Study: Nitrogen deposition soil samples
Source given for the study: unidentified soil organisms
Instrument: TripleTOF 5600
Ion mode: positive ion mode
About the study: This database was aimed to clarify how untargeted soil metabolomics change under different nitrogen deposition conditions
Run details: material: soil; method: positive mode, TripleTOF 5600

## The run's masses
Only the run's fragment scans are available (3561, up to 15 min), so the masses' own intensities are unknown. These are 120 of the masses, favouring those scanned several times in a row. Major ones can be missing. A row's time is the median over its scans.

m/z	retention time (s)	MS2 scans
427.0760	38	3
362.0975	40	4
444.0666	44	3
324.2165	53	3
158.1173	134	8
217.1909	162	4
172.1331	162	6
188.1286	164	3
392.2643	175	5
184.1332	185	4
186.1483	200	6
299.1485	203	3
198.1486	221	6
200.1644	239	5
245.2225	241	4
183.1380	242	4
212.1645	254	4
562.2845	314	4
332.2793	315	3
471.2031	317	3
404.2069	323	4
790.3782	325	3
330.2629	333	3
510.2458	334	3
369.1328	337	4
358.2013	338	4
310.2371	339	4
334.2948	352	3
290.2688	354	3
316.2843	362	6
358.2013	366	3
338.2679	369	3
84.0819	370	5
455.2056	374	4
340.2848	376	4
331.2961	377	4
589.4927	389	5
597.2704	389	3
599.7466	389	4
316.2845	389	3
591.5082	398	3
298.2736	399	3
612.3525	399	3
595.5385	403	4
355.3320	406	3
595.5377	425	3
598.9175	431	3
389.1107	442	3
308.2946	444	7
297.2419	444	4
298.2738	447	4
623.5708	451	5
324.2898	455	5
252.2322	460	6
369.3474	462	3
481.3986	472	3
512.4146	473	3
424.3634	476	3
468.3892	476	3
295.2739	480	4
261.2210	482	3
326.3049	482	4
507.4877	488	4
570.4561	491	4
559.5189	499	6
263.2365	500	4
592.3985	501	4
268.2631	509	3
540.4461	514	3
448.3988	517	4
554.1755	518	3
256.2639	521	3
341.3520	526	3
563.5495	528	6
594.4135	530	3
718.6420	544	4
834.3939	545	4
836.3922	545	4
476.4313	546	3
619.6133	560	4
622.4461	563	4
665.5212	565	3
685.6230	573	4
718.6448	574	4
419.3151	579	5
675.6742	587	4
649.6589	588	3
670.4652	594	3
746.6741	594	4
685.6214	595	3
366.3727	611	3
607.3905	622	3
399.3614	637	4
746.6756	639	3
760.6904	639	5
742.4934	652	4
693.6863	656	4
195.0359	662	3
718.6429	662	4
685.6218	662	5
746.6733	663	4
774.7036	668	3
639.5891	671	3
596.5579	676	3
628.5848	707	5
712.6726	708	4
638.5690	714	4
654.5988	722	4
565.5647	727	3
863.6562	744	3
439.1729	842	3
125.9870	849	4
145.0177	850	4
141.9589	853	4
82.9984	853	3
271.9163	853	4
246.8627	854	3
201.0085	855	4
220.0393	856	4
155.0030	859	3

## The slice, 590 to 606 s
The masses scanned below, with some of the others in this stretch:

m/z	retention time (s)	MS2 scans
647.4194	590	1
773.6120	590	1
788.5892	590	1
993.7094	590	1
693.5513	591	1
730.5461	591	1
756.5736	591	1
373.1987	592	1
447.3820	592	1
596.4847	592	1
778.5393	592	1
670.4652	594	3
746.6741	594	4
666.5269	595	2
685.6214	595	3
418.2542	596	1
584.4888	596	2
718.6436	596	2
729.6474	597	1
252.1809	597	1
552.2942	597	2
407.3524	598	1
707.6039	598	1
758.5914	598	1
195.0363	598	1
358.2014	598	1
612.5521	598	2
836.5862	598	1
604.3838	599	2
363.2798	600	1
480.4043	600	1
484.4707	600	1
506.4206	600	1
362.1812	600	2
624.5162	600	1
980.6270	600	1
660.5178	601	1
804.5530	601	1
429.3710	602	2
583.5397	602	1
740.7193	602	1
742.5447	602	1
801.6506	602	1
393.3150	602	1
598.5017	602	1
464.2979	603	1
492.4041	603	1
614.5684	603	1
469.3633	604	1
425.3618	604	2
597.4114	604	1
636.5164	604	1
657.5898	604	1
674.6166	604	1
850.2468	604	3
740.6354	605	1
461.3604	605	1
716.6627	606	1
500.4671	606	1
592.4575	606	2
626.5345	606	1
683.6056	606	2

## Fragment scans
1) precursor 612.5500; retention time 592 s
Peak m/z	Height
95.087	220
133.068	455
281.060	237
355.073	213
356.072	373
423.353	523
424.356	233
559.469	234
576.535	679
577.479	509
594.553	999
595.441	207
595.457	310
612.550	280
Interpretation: No formula scored well. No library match.

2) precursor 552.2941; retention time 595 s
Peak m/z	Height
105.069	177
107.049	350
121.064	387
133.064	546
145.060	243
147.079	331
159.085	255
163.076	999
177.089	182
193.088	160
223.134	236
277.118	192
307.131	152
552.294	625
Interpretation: Best ion formula, uncertain: C32H42NO7+. Estimated probability 0.80.
Peaks:
105.069: C8H9+
107.049: C7H7O+
121.064: C8H9O+
133.064: C9H9O+
147.079: C10H11O+
163.076: C10H11O2+
193.088: C11H13O3+
223.134: C13H19O3+
307.131: C20H19O3+
552.294: C32H42NO7+ precursor

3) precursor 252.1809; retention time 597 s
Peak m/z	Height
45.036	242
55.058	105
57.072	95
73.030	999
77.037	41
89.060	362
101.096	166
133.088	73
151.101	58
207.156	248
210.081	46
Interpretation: Tentatively 2-[2-(2-butoxyethoxy)ethoxy]ethyl formate, CCCCOCCOCCOCCOC=O (C11H22O5, [M+NH4]+). Estimated probability 0.52. Likely class: Carboxylic acids and derivatives.
Structure candidates for C11H22O5 [M+NH4]+, most likely first:
2-[2-(2-butoxyethoxy)ethoxy]ethyl formate, CCCCOCCOCCOCCOC=O: 0.52
not listed: 0.48
Peaks:
73.030: C3H5O2+
77.037: C6H5+
89.060: C4H9O2+
101.096: C6H13O+

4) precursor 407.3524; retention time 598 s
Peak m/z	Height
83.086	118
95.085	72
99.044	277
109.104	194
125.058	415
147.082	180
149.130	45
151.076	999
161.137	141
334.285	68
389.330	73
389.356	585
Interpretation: Best ion formula, uncertain: C26H47O3+. Another ion of the same compound would help confirm this. Estimated probability 0.57.
Peaks:
83.086: C6H11+
95.085: C7H11+
99.044: C5H7O2+
147.082: C10H11O+
151.076: C9H11O2+

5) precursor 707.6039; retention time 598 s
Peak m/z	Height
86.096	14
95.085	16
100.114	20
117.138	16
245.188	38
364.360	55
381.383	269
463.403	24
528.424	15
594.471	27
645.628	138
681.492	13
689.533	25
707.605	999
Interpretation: Ion C44H80N2NaO3+, likely [M+Na]+ of C44H80N2O3; structure open. Estimated probability 0.81. Likely class: Fatty Acyls. Another ion of the same compound would help confirm this.
Peaks:
86.096: C5H12N+
100.114: C6H14N+
117.138: C6H17N2+
364.360: C24H46NO+
381.383: C24H49N2O+
463.403: C30H52N2Na+
707.605: C44H80N2NaO3+ precursor

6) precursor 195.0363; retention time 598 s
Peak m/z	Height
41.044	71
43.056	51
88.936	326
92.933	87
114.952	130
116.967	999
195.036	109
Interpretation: Reads as inorganic or metal-containing ion. Estimated probability 0.80.

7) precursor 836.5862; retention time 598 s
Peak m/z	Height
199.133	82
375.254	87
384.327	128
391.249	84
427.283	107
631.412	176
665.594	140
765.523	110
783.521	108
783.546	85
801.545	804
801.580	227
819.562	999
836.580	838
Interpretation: Best ion formula, uncertain: C47H82NO11+. A better scan would help confirm this. Estimated probability 0.81.
Peaks:
199.133: C11H19O3+
375.254: C23H35O4+
384.327: C26H42NO+
391.249: C23H35O5+
427.283: C27H39O4+
631.412: C33H59O11+
783.546: C47H75O9+
801.545: C47H77O10+
819.562: C47H79O11+
836.580: C47H82NO11+ precursor

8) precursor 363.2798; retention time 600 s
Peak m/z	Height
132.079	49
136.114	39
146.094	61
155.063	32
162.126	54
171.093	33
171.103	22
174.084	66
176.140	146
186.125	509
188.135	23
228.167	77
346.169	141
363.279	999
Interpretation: Ion formula C25H35N2+; adduct and structure open. A better scan would help confirm this.

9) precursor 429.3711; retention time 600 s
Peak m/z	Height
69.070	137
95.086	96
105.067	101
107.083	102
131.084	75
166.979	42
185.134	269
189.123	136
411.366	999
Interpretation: Ion C29H49O2+, likely [M+H]+ of C29H48O2; structure open. Estimated probability 0.88. Likely class: Steroids and steroid derivatives.
Structure candidates for C29H48O2 [M+H]+, most likely first:
CC(C)CCCC(C)C1CCC2C3C(=O)C=C4C(C)(C)C(O)CCC4(C)C3CCC12C: 0.32
CCC(CCC(C)C1CCC2C3C(=O)C=C4CC(O)CCC4(C)C3CCC12C)C(C)C: 0.09
CC(C)CCCC(C)C1C(O)CC2C3=CC=C4C(C)(C)C(O)CCC4(C)C3CCC21C: 0.07
CC(C)CCCC(C)C1CCC2(C)C3=C(CCC12C)C1(C)CCC(O)C(C)C1CC3=O: 0.06
6alpha-hydroxystigmast-4-en-3-one, CCC(CCC(C)C1CCC2C3CC(O)C4=CC(=O)CCC4(C)C3CCC12C)C(C)C: 0.05
not listed: 0.41
Peaks:
69.070: C5H9+
95.086: C7H11+
131.084: C10H11+
185.134: C14H17+
411.366: C29H47O+

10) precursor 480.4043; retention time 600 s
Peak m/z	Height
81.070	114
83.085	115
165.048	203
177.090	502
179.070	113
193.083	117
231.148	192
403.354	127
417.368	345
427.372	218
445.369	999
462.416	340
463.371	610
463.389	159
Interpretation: Best ion formula, uncertain: C29H54NO4+.

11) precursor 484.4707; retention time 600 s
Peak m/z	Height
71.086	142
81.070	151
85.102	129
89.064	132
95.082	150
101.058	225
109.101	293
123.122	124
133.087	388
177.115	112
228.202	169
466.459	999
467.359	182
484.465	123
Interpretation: Best ion formula, uncertain: C30H62NO3+. Estimated probability 0.81.
Peaks:
71.086: C5H11+
81.070: C6H9+
85.102: C6H13+
109.101: C8H13+
466.459: C30H60NO2+

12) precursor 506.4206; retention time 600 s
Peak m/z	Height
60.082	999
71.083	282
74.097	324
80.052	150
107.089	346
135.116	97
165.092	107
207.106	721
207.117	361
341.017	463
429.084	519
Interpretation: Small ions: 74.097 C4H12N+, 60.082 C3H10N+. No formula scored well. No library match.

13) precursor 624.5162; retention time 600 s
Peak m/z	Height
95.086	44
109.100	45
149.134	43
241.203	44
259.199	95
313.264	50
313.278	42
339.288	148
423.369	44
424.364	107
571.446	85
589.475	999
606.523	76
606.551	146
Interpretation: Best ion formula, uncertain: C37H70NO6+.

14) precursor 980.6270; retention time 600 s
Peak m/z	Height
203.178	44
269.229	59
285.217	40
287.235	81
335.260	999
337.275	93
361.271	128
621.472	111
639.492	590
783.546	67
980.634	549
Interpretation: Precursor ion composition C53H90NO15+; no structure assigned.
Peaks:
203.178: C15H23+
269.229: C20H29+
287.235: C20H31O+
335.260: C21H35O3+
337.275: C21H37O3+
361.271: C23H37O3+
621.472: C37H65O7+
980.634: C53H90NO15+ precursor

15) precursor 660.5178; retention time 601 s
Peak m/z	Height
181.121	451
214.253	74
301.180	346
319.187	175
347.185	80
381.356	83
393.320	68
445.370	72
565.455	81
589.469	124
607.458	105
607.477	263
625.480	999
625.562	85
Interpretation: Best ion formula, uncertain: C40H70NO6+. A better scan would help confirm this. Estimated probability 0.81.
Peaks:
181.121: C11H17O2+
214.253: C14H32N+
301.180: C19H25O3+
347.185: C20H27O5+
393.320: C21H45O6+
445.370: C29H49O3+
607.477: C40H63O4+
625.480: C40H65O5+

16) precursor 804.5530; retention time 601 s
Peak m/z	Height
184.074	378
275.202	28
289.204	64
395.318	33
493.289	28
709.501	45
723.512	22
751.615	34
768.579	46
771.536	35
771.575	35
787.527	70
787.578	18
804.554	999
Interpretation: Fragments are those of a phosphatidylcholine. Mass fits PC 38:7, C46H78NO8P, as [M+H]+.
Peaks:
184.074: C5H15NO4P+
275.202: C18H27O2+
493.289: C24H46O8P+
787.527: C46H76O8P+
804.554: C46H79NO8P+ precursor

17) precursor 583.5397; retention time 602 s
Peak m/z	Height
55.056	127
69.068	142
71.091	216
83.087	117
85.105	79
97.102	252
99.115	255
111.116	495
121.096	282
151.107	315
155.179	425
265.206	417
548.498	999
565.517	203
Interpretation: Tentative formulas, best first: C35H71N2O4+ 0.75; C40H71O2+ 0.17. Assuming C35H71N2O4+: fragments: 548.498 C35H66NO3+, 155.179 C11H23+, 151.107 C5H15N2O3+, 121.096 C4H13N2O2+, 111.116 C8H15+, 97.102 C7H13+, 83.087 C6H11+, 69.068 C5H9+. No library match.

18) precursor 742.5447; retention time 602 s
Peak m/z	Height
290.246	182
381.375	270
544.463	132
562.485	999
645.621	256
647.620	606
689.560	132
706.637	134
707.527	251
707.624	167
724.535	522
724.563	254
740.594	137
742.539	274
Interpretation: Tentatively the lipid HexCer 35:3;O4 (C41H75NO10, [M+H]+). Estimated probability 0.58.
Peaks:
290.246: C19H32NO+
381.375: C25H49O2+
562.485: C35H64NO4+
724.535: C41H74NO9+
742.539: C41H76NO10+ precursor

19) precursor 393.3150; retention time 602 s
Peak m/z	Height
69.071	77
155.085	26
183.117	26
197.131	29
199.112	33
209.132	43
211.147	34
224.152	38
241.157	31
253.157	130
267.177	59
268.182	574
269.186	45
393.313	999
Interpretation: Tentatively Ergosta-4,6,8(14),22-tetraen-3-one, CC(C)C(C)C=CC(C)C1CCC2=C3C=CC4=CC(=O)CCC4(C)C3CCC21C (C28H40O, [M+H]+). Estimated probability 0.66.
Structure candidates for C28H40O [M+H]+, most likely first:
Ergosta-4,6,8(14),22-tetraen-3-one, CC(C)C(C)C=CC(C)C1CCC2=C3C=CC4=CC(=O)CCC4(C)C3CCC21C: 0.66
not listed: 0.34
Peaks:
69.071: C5H9+
155.085: C12H11+
183.117: C14H15+
197.131: C15H17+
199.112: C14H15O+
209.132: C16H17+
211.147: C16H19+
241.157: C17H21O+
253.157: C18H21O+
267.177: C19H23O+
393.313: C28H41O+ precursor

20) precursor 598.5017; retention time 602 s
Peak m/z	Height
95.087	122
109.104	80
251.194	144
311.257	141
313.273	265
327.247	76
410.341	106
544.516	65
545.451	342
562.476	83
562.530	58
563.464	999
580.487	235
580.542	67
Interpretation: Best ion formula, uncertain: C35H68NO6+. Estimated probability 0.65.
Peaks:
95.087: C7H11+
311.257: C19H35O3+
313.273: C19H37O3+
545.451: C35H61O4+
563.464: C35H63O5+
580.487: C35H66NO5+

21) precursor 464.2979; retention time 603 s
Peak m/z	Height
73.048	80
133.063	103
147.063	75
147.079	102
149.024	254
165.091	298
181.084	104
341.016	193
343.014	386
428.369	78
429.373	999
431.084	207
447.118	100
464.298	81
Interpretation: Best ion formula, uncertain: C26H42NO6+. A better scan would help confirm this. Some main peaks are unassigned, so the spectrum may be mixed.

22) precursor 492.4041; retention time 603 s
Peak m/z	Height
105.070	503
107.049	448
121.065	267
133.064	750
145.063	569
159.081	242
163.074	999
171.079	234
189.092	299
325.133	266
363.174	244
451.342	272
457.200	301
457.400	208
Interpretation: Best ion formula, uncertain: C28H55NNaO4+. Another ion of the same compound would help confirm this. Estimated probability 0.70.
Peaks:
105.070: C8H9+
107.049: C7H7O+
121.065: C8H9O+
133.064: C9H9O+
159.081: C11H11O+

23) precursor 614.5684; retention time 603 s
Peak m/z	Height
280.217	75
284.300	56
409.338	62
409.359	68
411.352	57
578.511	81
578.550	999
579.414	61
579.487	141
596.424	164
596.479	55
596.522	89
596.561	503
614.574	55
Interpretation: Best ion formula, uncertain: C37H76NO5+. Estimated probability 0.69.
Peaks:
578.550: C37H72NO3+
596.561: C37H74NO4+
614.574: C37H76NO5+ precursor

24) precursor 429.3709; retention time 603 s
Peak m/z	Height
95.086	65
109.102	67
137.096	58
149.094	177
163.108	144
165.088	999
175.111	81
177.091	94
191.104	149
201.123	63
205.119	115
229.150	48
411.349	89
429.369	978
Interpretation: Ion formula C29H49O2+; adduct and structure open. A better scan would help confirm this. Some main peaks are unassigned, so the spectrum may be mixed.

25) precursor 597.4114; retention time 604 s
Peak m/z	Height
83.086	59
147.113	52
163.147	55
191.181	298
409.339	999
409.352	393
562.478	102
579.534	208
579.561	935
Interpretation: Best ion formula, uncertain: C35H58NaO6+. Another ion of the same compound would help confirm this.

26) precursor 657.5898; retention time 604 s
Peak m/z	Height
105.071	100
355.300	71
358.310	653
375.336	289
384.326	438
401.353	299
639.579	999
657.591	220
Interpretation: Ion C42H77N2O3+, likely [M+H]+ of C42H76N2O3; structure open. Estimated probability 0.85. Likely class: Fatty Acyls.
Peaks:
105.071: C8H9+
355.300: C25H39O+
358.310: C24H40NO+
375.336: C24H43N2O+
384.326: C26H42NO+
401.353: C26H45N2O+
639.579: C42H75N2O2+
657.591: C42H77N2O3+ precursor

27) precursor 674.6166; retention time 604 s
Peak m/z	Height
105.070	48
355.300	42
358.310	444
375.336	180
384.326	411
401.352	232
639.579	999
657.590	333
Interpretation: Elutes with scan 26, and together they fit one molecule, C42H76N2O3, as [M+H]+ there and [M+NH4]+ here. That would make the ion C42H80N3O3+.
Peaks:
105.070: C8H9+
355.300: C25H39O+
375.336: C24H43N2O+
401.352: C26H45N2O+
639.579: C42H75N2O2+
657.590: C42H77N2O3+

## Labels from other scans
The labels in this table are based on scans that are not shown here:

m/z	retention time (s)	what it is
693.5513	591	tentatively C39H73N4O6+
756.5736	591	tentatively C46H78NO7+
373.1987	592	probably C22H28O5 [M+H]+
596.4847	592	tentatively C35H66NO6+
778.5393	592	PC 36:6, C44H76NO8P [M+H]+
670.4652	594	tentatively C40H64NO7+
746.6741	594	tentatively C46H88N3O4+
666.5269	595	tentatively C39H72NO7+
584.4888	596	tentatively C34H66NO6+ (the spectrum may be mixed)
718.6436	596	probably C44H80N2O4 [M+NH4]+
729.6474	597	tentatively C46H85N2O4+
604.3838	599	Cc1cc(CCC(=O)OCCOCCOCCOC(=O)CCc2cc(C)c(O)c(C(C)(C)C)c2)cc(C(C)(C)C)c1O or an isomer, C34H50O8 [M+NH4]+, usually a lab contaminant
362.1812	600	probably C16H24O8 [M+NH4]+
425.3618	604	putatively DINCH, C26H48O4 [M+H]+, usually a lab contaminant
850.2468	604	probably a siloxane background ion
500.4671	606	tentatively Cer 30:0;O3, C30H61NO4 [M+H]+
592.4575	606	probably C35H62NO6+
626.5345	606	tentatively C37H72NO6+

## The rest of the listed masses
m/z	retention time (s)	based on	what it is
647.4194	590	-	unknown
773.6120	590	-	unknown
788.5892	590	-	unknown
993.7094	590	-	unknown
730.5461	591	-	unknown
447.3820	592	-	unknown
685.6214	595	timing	probably [M+H]+ of the molecule that gives 707.6039 (C44H80N2O3)
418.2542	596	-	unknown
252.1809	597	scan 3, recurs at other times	tentatively 2-[2-(2-butoxyethoxy)ethoxy]ethyl formate, C11H22O5 [M+NH4]+, usually a lab contaminant (perhaps background, or a peak's tail)
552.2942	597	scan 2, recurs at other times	tentatively C32H42NO7+ (perhaps background, or a peak's tail)
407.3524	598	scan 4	tentatively C26H47O3+
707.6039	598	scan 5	probably C44H80N2O3 [M+Na]+
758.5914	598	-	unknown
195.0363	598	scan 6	probably an inorganic or metal-containing ion
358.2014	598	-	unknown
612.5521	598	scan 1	unknown
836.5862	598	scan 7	tentatively C47H82NO11+
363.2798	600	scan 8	probably C25H35N2+
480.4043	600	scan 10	tentatively C29H54NO4+
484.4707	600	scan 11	tentatively C30H62NO3+
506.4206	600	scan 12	unknown
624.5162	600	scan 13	tentatively C37H70NO6+
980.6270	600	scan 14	C53H90NO15+
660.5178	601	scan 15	tentatively C40H70NO6+
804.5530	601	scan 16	PC 38:7, C46H78NO8P [M+H]+
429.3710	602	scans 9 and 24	probably C29H48O2 [M+H]+
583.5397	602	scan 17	unknown
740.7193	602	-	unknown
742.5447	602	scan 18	tentatively HexCer 35:3;O4, C41H75NO10 [M+H]+
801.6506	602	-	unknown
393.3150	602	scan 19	tentatively Ergosta-4,6,8(14),22-tetraen-3-one, C28H40O [M+H]+
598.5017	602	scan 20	tentatively C35H68NO6+
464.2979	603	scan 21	tentatively C26H42NO6+ (the spectrum may be mixed)
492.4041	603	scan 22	tentatively C28H55NNaO4+
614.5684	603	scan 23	tentatively C37H76NO5+
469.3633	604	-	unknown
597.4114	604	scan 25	tentatively C35H58NaO6+
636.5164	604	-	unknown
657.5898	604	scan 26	probably C42H76N2O3 [M+H]+
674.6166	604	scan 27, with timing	probably [M+NH4]+ of the molecule that gives 657.5898 (C42H76N2O3)
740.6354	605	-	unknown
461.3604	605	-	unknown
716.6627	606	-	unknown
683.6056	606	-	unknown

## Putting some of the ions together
- At 598 s, 2 masses probably come from one molecule, C44H80N2O3: 707.6039 [M+Na]+ and 685.6214 [M+H]+.
- At 604 s, 2 masses probably come from one molecule, C42H76N2O3: 657.5898 [M+H]+ and 674.6166 [M+NH4]+.